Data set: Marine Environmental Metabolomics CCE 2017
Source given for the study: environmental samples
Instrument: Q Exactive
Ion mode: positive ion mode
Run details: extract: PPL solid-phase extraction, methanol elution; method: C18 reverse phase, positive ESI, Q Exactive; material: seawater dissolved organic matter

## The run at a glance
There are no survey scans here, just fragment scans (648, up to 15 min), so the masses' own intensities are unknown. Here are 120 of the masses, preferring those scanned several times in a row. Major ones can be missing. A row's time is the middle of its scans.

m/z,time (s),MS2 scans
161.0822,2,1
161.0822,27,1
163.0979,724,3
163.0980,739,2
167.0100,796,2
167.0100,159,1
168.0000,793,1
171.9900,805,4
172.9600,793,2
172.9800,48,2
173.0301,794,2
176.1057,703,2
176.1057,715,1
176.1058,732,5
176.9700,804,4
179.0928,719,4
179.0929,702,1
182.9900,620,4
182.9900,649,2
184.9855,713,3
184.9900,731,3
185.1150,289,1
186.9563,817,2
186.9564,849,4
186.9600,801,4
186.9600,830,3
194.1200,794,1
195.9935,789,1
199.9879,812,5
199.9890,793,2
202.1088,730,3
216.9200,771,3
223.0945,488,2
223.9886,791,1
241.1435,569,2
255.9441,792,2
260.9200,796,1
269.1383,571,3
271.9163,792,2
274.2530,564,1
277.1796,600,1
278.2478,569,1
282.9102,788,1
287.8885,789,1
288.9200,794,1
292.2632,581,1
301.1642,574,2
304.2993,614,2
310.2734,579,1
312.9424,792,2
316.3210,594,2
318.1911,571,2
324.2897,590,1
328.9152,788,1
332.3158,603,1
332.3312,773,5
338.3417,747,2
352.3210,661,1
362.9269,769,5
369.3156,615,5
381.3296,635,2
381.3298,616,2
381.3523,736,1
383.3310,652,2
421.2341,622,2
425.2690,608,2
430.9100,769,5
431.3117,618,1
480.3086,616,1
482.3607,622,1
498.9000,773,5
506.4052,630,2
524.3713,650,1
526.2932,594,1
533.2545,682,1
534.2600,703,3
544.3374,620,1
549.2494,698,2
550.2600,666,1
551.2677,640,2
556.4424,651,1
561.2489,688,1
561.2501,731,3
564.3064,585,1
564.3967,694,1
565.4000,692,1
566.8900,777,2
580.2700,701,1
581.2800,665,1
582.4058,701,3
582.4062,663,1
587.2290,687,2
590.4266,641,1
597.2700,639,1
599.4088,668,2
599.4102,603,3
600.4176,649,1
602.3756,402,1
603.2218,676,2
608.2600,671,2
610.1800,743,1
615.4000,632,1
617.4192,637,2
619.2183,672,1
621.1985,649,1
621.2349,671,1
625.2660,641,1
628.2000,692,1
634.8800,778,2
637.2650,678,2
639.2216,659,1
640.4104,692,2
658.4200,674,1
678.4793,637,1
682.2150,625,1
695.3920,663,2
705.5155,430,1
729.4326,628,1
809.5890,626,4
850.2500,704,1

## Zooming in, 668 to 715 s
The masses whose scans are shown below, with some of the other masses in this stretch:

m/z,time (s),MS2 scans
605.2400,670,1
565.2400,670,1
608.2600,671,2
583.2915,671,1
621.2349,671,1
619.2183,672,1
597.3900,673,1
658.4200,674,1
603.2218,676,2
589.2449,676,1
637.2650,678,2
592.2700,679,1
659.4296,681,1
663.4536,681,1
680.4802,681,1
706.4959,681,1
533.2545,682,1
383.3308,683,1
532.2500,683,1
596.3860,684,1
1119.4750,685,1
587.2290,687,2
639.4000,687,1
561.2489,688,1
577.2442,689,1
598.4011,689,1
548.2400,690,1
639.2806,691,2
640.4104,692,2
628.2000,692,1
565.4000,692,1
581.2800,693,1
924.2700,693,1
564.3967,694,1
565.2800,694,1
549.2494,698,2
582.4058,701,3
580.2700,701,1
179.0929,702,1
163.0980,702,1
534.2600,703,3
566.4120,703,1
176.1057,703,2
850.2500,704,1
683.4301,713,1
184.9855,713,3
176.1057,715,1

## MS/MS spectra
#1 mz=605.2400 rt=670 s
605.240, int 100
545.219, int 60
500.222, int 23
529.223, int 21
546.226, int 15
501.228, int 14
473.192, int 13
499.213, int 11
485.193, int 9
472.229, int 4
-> [M+H]+ of C35H32N4O6; best candidate, uncertain: C=Cc1c(C)c2cc3nc(c4c5[nH]c(cc6nc(cc1[nH]2)C(C)=C6CC)c(C)c5C(=O)C4(O)C(=O)OC)C(C=CC(=O)O)=C3C. (p = 0.50). Likely class: Tetrapyrroles and derivatives. This scan alone may not settle the call.
Peaks:
- m/z 500.222 C34H30NO3+
- m/z 529.223 C33H29N4O3+ (C2H4O3 lost)
- m/z 545.219 C33H29N4O4+ (C2H4O2 lost)
- m/z 546.226 C33H30N4O4+•
- m/z 605.240 C35H33N4O6+ (precursor)
Candidates for C35H32N4O6 [M+H]+, with the chance of each:
- C=Cc1c(C)c2cc3nc(c4c5[nH]c(cc6nc(cc1[nH]2)C(C)=C6CC)c(C)c5C(=O)C4(O)C(=O)OC)C(C=CC(=O)O)=C3C (0.50)
- not listed (0.50)

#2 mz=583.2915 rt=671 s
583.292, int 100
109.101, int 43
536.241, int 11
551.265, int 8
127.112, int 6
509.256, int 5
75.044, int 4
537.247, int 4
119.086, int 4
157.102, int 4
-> Neutral losses: CH4O to 551.265. Fragments with one fitting formula: 157.102 C12H13+, 127.112 C8H15O+, 119.086 C9H11+, 109.101 C8H13+, 75.044 C3H7O2+. Tentative formulas, best first: C33H43O9+ 0.36; C28H48NaO9S+ 0.20; C34H39N4O5+ 0.12.

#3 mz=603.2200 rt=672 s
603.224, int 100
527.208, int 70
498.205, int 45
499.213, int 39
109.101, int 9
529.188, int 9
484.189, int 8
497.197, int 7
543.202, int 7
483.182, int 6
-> Fragments with one fitting formula: 109.101 C8H13+. Tentative formulas, best first: C33H30F3N4O4+ 0.08.

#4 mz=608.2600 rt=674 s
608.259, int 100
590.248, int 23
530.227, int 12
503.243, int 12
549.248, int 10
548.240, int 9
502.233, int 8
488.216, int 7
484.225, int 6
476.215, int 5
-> Neutral losses: H2O to 590.248, C2H4O2 to 548.240. Tentative formulas, best first: C32H38N3O9+ 0.36.

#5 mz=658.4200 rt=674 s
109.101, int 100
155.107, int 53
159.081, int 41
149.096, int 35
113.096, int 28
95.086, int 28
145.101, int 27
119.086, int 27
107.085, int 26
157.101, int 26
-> Fragments with one fitting formula: 157.101 C12H13+, 155.107 C9H15O2+, 149.096 C10H13O+, 145.101 C11H13+, 119.086 C9H11+, 113.096 C7H13O+, 109.101 C8H13+, 107.085 C8H11+, 95.086 C7H11+.

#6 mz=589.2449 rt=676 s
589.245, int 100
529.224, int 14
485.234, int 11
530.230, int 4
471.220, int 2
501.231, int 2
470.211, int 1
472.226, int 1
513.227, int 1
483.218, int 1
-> Tentative composition C35H33N4O5+. (p = 0.54).
Peaks:
- m/z 470.211 C33H28NO2+
- m/z 501.231 C34H31NO3+•
- m/z 513.227 C33H29N4O2+ (C2H4O3 lost)
- m/z 529.224 C33H29N4O3+ (C2H4O2 lost)
- m/z 589.245 C35H33N4O5+ (precursor)
Candidates for C35H32N4O5 [M+H]+, with the chance of each:
- C=CC1=C(C)c2cc3[nH]c(c(C=CC(=O)O)c3C)c3c4nc(cc5[nH]c(cc1n2)c(C)c5CC)C(C)=C4C(=O)C3C(=O)OC (0.27)
- not listed (0.73)

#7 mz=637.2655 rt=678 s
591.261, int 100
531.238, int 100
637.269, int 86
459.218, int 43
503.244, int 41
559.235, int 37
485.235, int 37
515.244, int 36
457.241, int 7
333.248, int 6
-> Tentative composition C36H37N4O7+. Another ion of the same compound would help confirm this. (p = 0.54).
Peaks:
- m/z 559.235 C34H31N4O4+ (C2H6O3 lost)
- m/z 591.261 C35H35N4O5+ (CH2O2 lost)
- m/z 637.269 C36H37N4O7+ (precursor)

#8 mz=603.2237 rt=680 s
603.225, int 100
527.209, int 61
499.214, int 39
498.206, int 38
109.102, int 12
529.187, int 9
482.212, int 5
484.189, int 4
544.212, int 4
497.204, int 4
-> Tentative composition C35H31N4O6+. (p = 0.57).
Peaks:
- m/z 109.102 C8H13+
- m/z 482.212 C34H28NO2+
- m/z 498.206 C34H28NO3+
- m/z 499.214 C32H27N4O2+
- m/z 529.187 C32H25N4O4+ (C3H6O2 lost)
- m/z 603.225 C35H31N4O6+ (precursor)
Candidates for C35H30N4O6 [M+H]+, with the chance of each:
- C=CC1=C(C)C2=NC1=CC1=C(C)C3=C(O)C(O)(C(=O)OC)C(=C4N=C(C=c5[nH]c(c(C=C)c5C)=C2)C(C)=C4C=CC(=O)O)C3=N1 (0.46)
- not listed (0.54)

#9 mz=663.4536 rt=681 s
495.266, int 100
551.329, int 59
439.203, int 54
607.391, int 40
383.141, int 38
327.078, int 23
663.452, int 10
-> Putatively Tris(2,4-di-tert-butylphenyl)phosphate (C42H63O4P, [M+H]+): CC(C)(C)c1ccc(OP(=O)(Oc2ccc(C(C)(C)C)cc2C(C)(C)C)Oc2ccc(C(C)(C)C)cc2C(C)(C)C)c(C(C)(C)C)c1. Class: Organic acids and derivatives / Organic phosphoric acids and derivatives.
Peaks:
- m/z 383.141 C22H24O4P+
- m/z 439.203 C26H32O4P+
- m/z 495.266 C30H40O4P+
- m/z 551.329 C34H48O4P+
- m/z 607.391 C38H56O4P+ (C4H8 lost)
- m/z 663.452 C42H64O4P+ (precursor)

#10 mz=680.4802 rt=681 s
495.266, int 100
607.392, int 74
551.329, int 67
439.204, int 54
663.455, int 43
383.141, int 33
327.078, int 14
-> Comes out with scan 9, and the two masses fit one molecule, C42H63O4P, as [M+H]+ there and [M+NH4]+ here. Likely Tris(2,4-di-tert-butylphenyl)phosphate, CC(C)(C)c1ccc(OP(=O)(Oc2ccc(C(C)(C)C)cc2C(C)(C)C)Oc2ccc(C(C)(C)C)cc2C(C)(C)C)c(C(C)(C)C)c1 (C42H63O4P, [M+NH4]+). (p = 0.84). Likely class: Organic phosphoric acids and derivatives.
Peaks:
- m/z 327.078 C18H16O4P+
- m/z 383.141 C22H24O4P+
- m/z 439.204 C26H32O4P+
- m/z 495.266 C30H40O4P+
- m/z 551.329 C34H48O4P+
- m/z 607.392 C38H56O4P+ (C4H11N lost)
- m/z 663.455 C42H64O4P+ (NH3 lost)
Candidates for C42H63O4P [M+NH4]+, with the chance of each:
- Tris(2,4-di-tert-butylphenyl)phosphate, CC(C)(C)c1ccc(OP(=O)(Oc2ccc(C(C)(C)C)cc2C(C)(C)C)Oc2ccc(C(C)(C)C)cc2C(C)(C)C)c(C(C)(C)C)c1 (0.84)
- not listed (0.16)

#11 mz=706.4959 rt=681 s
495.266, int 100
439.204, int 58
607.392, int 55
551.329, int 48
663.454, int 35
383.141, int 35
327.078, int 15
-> Tentative formulas, best first: C44H69NO4P+ 0.14.

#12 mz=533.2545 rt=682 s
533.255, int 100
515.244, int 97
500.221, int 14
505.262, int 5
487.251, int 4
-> C33H33N4O3+; most likely C33H32N4O3 as [M+H]+. No structure assigned. (p = 0.81). Likely class: Tetrapyrroles and derivatives.
Peaks:
- m/z 487.251 C32H31N4O+ (CH2O2 lost)
- m/z 500.221 C32H28N4O2+•
- m/z 505.262 C32H33N4O2+ (CO lost)
- m/z 515.244 C33H31N4O2+ (H2O lost)
- m/z 533.255 C33H33N4O3+ (precursor)

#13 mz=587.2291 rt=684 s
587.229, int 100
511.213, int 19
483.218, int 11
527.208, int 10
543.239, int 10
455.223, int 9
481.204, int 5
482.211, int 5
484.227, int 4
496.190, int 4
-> C35H31N4O5+; most likely C35H30N4O5 as [M+H]+. No structure assigned. (p = 0.74). Likely class: Tetrapyrroles and derivatives.
Peaks:
- m/z 482.211 C34H28NO2+
- m/z 484.227 C34H30NO2+
- m/z 511.213 C33H27N4O2+ (C2H4O3 lost)
- m/z 527.208 C33H27N4O3+ (C2H4O2 lost)
- m/z 543.239 C34H31N4O3+ (CO2 lost)
- m/z 587.229 C35H31N4O5+ (precursor)

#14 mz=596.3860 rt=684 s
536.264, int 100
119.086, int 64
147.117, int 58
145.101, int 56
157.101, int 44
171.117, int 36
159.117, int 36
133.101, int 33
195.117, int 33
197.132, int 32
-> Fragments with one fitting formula: 171.117 C13H15+, 159.117 C12H15+, 157.101 C12H13+, 147.117 C11H15+, 145.101 C11H13+, 133.101 C10H13+, 119.086 C9H11+.

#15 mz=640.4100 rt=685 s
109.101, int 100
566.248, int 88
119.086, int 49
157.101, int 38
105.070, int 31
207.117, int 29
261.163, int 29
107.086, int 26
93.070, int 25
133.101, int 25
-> Fragments with one fitting formula: 157.101 C12H13+, 133.101 C10H13+, 119.086 C9H11+, 109.101 C8H13+, 107.086 C8H11+, 105.070 C8H9+, 93.070 C7H9+.

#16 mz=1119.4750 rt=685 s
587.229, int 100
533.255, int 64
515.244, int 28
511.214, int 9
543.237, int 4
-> Tentative composition C66H64N8NaO8+. Another ion of the same compound would help confirm this. Some main peaks are unassigned, so the spectrum may be mixed.

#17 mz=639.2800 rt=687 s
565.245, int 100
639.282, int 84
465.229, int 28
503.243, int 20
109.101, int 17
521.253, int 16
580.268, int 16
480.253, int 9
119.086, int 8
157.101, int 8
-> Tentative composition C36H39N4O7+. (p = 0.61).
Peaks:
- m/z 109.101 C8H13+
- m/z 119.086 C9H11+
- m/z 157.101 C12H13+
- m/z 465.229 C29H29N4O2+
- m/z 480.253 C32H34NO3+
- m/z 565.245 C33H33N4O5+ (C3H6O2 lost)
- m/z 639.282 C36H39N4O7+ (precursor)

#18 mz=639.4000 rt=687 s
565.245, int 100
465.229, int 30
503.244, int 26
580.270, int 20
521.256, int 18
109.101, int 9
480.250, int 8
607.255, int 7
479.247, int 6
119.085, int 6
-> Fragments with one fitting formula: 119.085 C9H11+, 109.101 C8H13+.

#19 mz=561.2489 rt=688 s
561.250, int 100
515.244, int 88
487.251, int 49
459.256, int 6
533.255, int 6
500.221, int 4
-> Tentative composition C34H33N4O4+. (p = 0.66).
Peaks:
- m/z 515.244 C33H31N4O2+ (CH2O2 lost)
- m/z 533.255 C33H33N4O3+ (CO lost)
- m/z 561.250 C34H33N4O4+ (precursor)

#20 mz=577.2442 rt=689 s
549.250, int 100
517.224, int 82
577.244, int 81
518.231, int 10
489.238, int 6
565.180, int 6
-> Tentative composition C34H33N4O5+. (p = 0.70). Likely class: Tetrapyrroles and derivatives.
Peaks:
- m/z 517.224 C32H29N4O3+ (C2H4O2 lost)
- m/z 549.250 C33H33N4O4+ (CO lost)
- m/z 577.244 C34H33N4O5+ (precursor)
Candidates for C34H32N4O5 [M+H]+, with the chance of each:
- C=Cc1c(C)c2cc3nc(c4c5[nH]c(cc6nc(cc1[nH]2)C(C)=C6CC)c(C)c5C(=O)OC4=O)C(CCC(=O)OC)=C3C (0.07)
- C=CC1=C(C)c2cc3nc(c4c5[nH]c(cc6[nH]c(cc1n2)c(C)c6CC)c(C)c5C(=O)OC(=O)C4)C(=CCC(=O)O)C3C (0.06)
- C=Cc1c(C)c2cc3nc(c4c5nc(cc6[nH]c(cc1[nH]2)c(C)c6CC)C(C)=C5C(=O)OC(=O)C4)C1(C3)CC1CC(=O)O (0.04)
- not listed (0.83)

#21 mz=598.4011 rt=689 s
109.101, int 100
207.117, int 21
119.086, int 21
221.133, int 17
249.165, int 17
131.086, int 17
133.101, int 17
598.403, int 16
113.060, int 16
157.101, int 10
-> Fragments with one fitting formula: 157.101 C12H13+, 133.101 C10H13+, 131.086 C10H11+, 119.086 C9H11+, 113.060 C6H9O2+, 109.101 C8H13+.

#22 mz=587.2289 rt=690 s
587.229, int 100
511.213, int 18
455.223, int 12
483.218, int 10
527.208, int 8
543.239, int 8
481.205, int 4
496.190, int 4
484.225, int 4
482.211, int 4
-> C35H31N4O5+; most likely C35H30N4O5 as [M+H]+. No structure assigned. (p = 0.74). Likely class: Tetrapyrroles and derivatives.
Peaks:
- m/z 481.205 C34H27NO2+•
- m/z 482.211 C34H28NO2+
- m/z 484.225 C32H28N4O+•
- m/z 511.213 C33H27N4O2+ (C2H4O3 lost)
- m/z 527.208 C33H27N4O3+ (C2H4O2 lost)
- m/z 543.239 C34H31N4O3+ (CO2 lost)
- m/z 587.229 C35H31N4O5+ (precursor)

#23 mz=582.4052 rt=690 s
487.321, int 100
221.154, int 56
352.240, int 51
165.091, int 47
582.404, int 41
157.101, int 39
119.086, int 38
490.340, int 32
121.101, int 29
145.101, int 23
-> Fragments with one fitting formula: 165.091 C10H13O2+, 157.101 C12H13+, 145.101 C11H13+, 121.101 C9H13+, 119.086 C9H11+.

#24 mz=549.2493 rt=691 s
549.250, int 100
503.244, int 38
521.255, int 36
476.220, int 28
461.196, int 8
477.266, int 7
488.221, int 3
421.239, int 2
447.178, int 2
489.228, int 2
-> C33H33N4O4+; most likely C33H32N4O4 as [M+H]+. No structure assigned. (p = 0.83). Likely class: Tetrapyrroles and derivatives. This scan alone may not settle the call.
Peaks:
- m/z 461.196 C29H25N4O2+ (C4H8O2 lost)
- m/z 476.220 C30H28N4O2+•
- m/z 477.266 C31H33N4O+ (C2O3 lost)
- m/z 489.228 C31H29N4O2+ (C2H4O2 lost)
- m/z 503.244 C32H31N4O2+ (CH2O2 lost)
- m/z 521.255 C32H33N4O3+ (CO lost)
- m/z 549.250 C33H33N4O4+ (precursor)
Candidates for C33H32N4O4 [M+H]+, with the chance of each:
- CCC1=C(C)C2=NC1=CC1=NC3=C4C5=NC(=CC6=NC(=C2)C(CC)=C6C)C(C)C5CCC(=O)C4(O)OC(=O)C3=C1C (in silico) (0.12)
- not listed (0.88)

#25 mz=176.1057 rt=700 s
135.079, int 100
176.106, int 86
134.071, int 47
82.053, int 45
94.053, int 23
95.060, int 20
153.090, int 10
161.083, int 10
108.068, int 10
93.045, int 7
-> Fragments with one fitting formula: 161.083 C8H9N4+, 134.071 C7H8N3+.

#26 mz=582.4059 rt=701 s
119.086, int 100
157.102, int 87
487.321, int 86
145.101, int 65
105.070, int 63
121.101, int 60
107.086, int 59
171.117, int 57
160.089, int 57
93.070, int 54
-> Fragments with one fitting formula: 171.117 C13H15+, 157.102 C12H13+, 145.101 C11H13+, 121.101 C9H13+, 119.086 C9H11+, 107.086 C8H11+, 105.070 C8H9+, 93.070 C7H9+.

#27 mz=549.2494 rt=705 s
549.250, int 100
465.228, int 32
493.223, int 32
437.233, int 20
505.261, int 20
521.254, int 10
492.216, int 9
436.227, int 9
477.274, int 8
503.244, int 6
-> Neutral losses: CO to 521.254, CO2 to 505.261, CH2O2 to 503.244.

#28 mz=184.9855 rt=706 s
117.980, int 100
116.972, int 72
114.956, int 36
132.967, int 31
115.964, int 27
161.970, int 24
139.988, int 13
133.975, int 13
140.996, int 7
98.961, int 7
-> Reads as inorganic or metal-containing ion. (p = 0.80)

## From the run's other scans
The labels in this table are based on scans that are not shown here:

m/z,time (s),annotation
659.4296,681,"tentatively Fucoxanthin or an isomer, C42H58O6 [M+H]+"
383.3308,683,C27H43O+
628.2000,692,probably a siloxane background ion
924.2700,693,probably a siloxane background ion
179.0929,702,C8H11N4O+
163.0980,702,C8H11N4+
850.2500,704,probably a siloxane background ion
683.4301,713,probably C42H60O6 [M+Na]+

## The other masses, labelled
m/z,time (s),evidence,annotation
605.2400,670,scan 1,"tentatively C=Cc1c(C)c2cc3nc(c4c5[nH]c(cc6nc(cc1[nH]2)C(C)=C6CC)c(C)c5C(=O)C4(O)C(=O)OC)C(C=CC(=O)O)=C3C, C35H32N4O6 [M+H]+"
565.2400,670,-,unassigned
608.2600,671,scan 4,unassigned
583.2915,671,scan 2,unassigned
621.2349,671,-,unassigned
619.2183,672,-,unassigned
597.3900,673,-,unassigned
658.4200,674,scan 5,unassigned
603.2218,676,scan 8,tentatively C35H31N4O6+
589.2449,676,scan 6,tentatively C35H33N4O5+
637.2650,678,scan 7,tentatively C36H37N4O7+
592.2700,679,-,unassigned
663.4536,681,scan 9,"putatively Tris(2,4-di-tert-butylphenyl)phosphate, C42H63O4P [M+H]+, usually a lab contaminant"
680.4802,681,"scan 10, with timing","probably [M+NH4]+ of the molecule that gives 663.4536 (putatively Tris(2,4-di-tert-butylphenyl)phosphate), usually a lab contaminant"
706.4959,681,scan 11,unassigned
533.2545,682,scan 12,probably C33H32N4O3 [M+H]+
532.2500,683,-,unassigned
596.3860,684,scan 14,unassigned
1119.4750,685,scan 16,tentatively C66H64N8NaO8+ (the spectrum may be mixed)
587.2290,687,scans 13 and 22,probably C35H30N4O5 [M+H]+
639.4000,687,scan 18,unassigned
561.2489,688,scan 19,tentatively C34H33N4O4+
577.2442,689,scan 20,tentatively C34H33N4O5+
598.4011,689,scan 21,unassigned
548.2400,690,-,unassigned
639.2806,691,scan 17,tentatively C36H39N4O7+
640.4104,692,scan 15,unassigned
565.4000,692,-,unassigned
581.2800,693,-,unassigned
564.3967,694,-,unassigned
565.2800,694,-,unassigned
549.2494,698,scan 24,probably C33H32N4O4 [M+H]+
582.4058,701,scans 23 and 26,unassigned
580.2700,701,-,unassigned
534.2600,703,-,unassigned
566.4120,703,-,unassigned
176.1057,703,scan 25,unassigned
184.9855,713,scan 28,probably an inorganic or metal-containing ion
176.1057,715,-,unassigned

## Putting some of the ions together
- At 681 s, 2 masses probably come from one molecule, putatively Tris(2,4-di-tert-butylphenyl)phosphate (C42H63O4P), usually a lab contaminant: 663.4536 [M+H]+ and 680.4802 [M+NH4]+.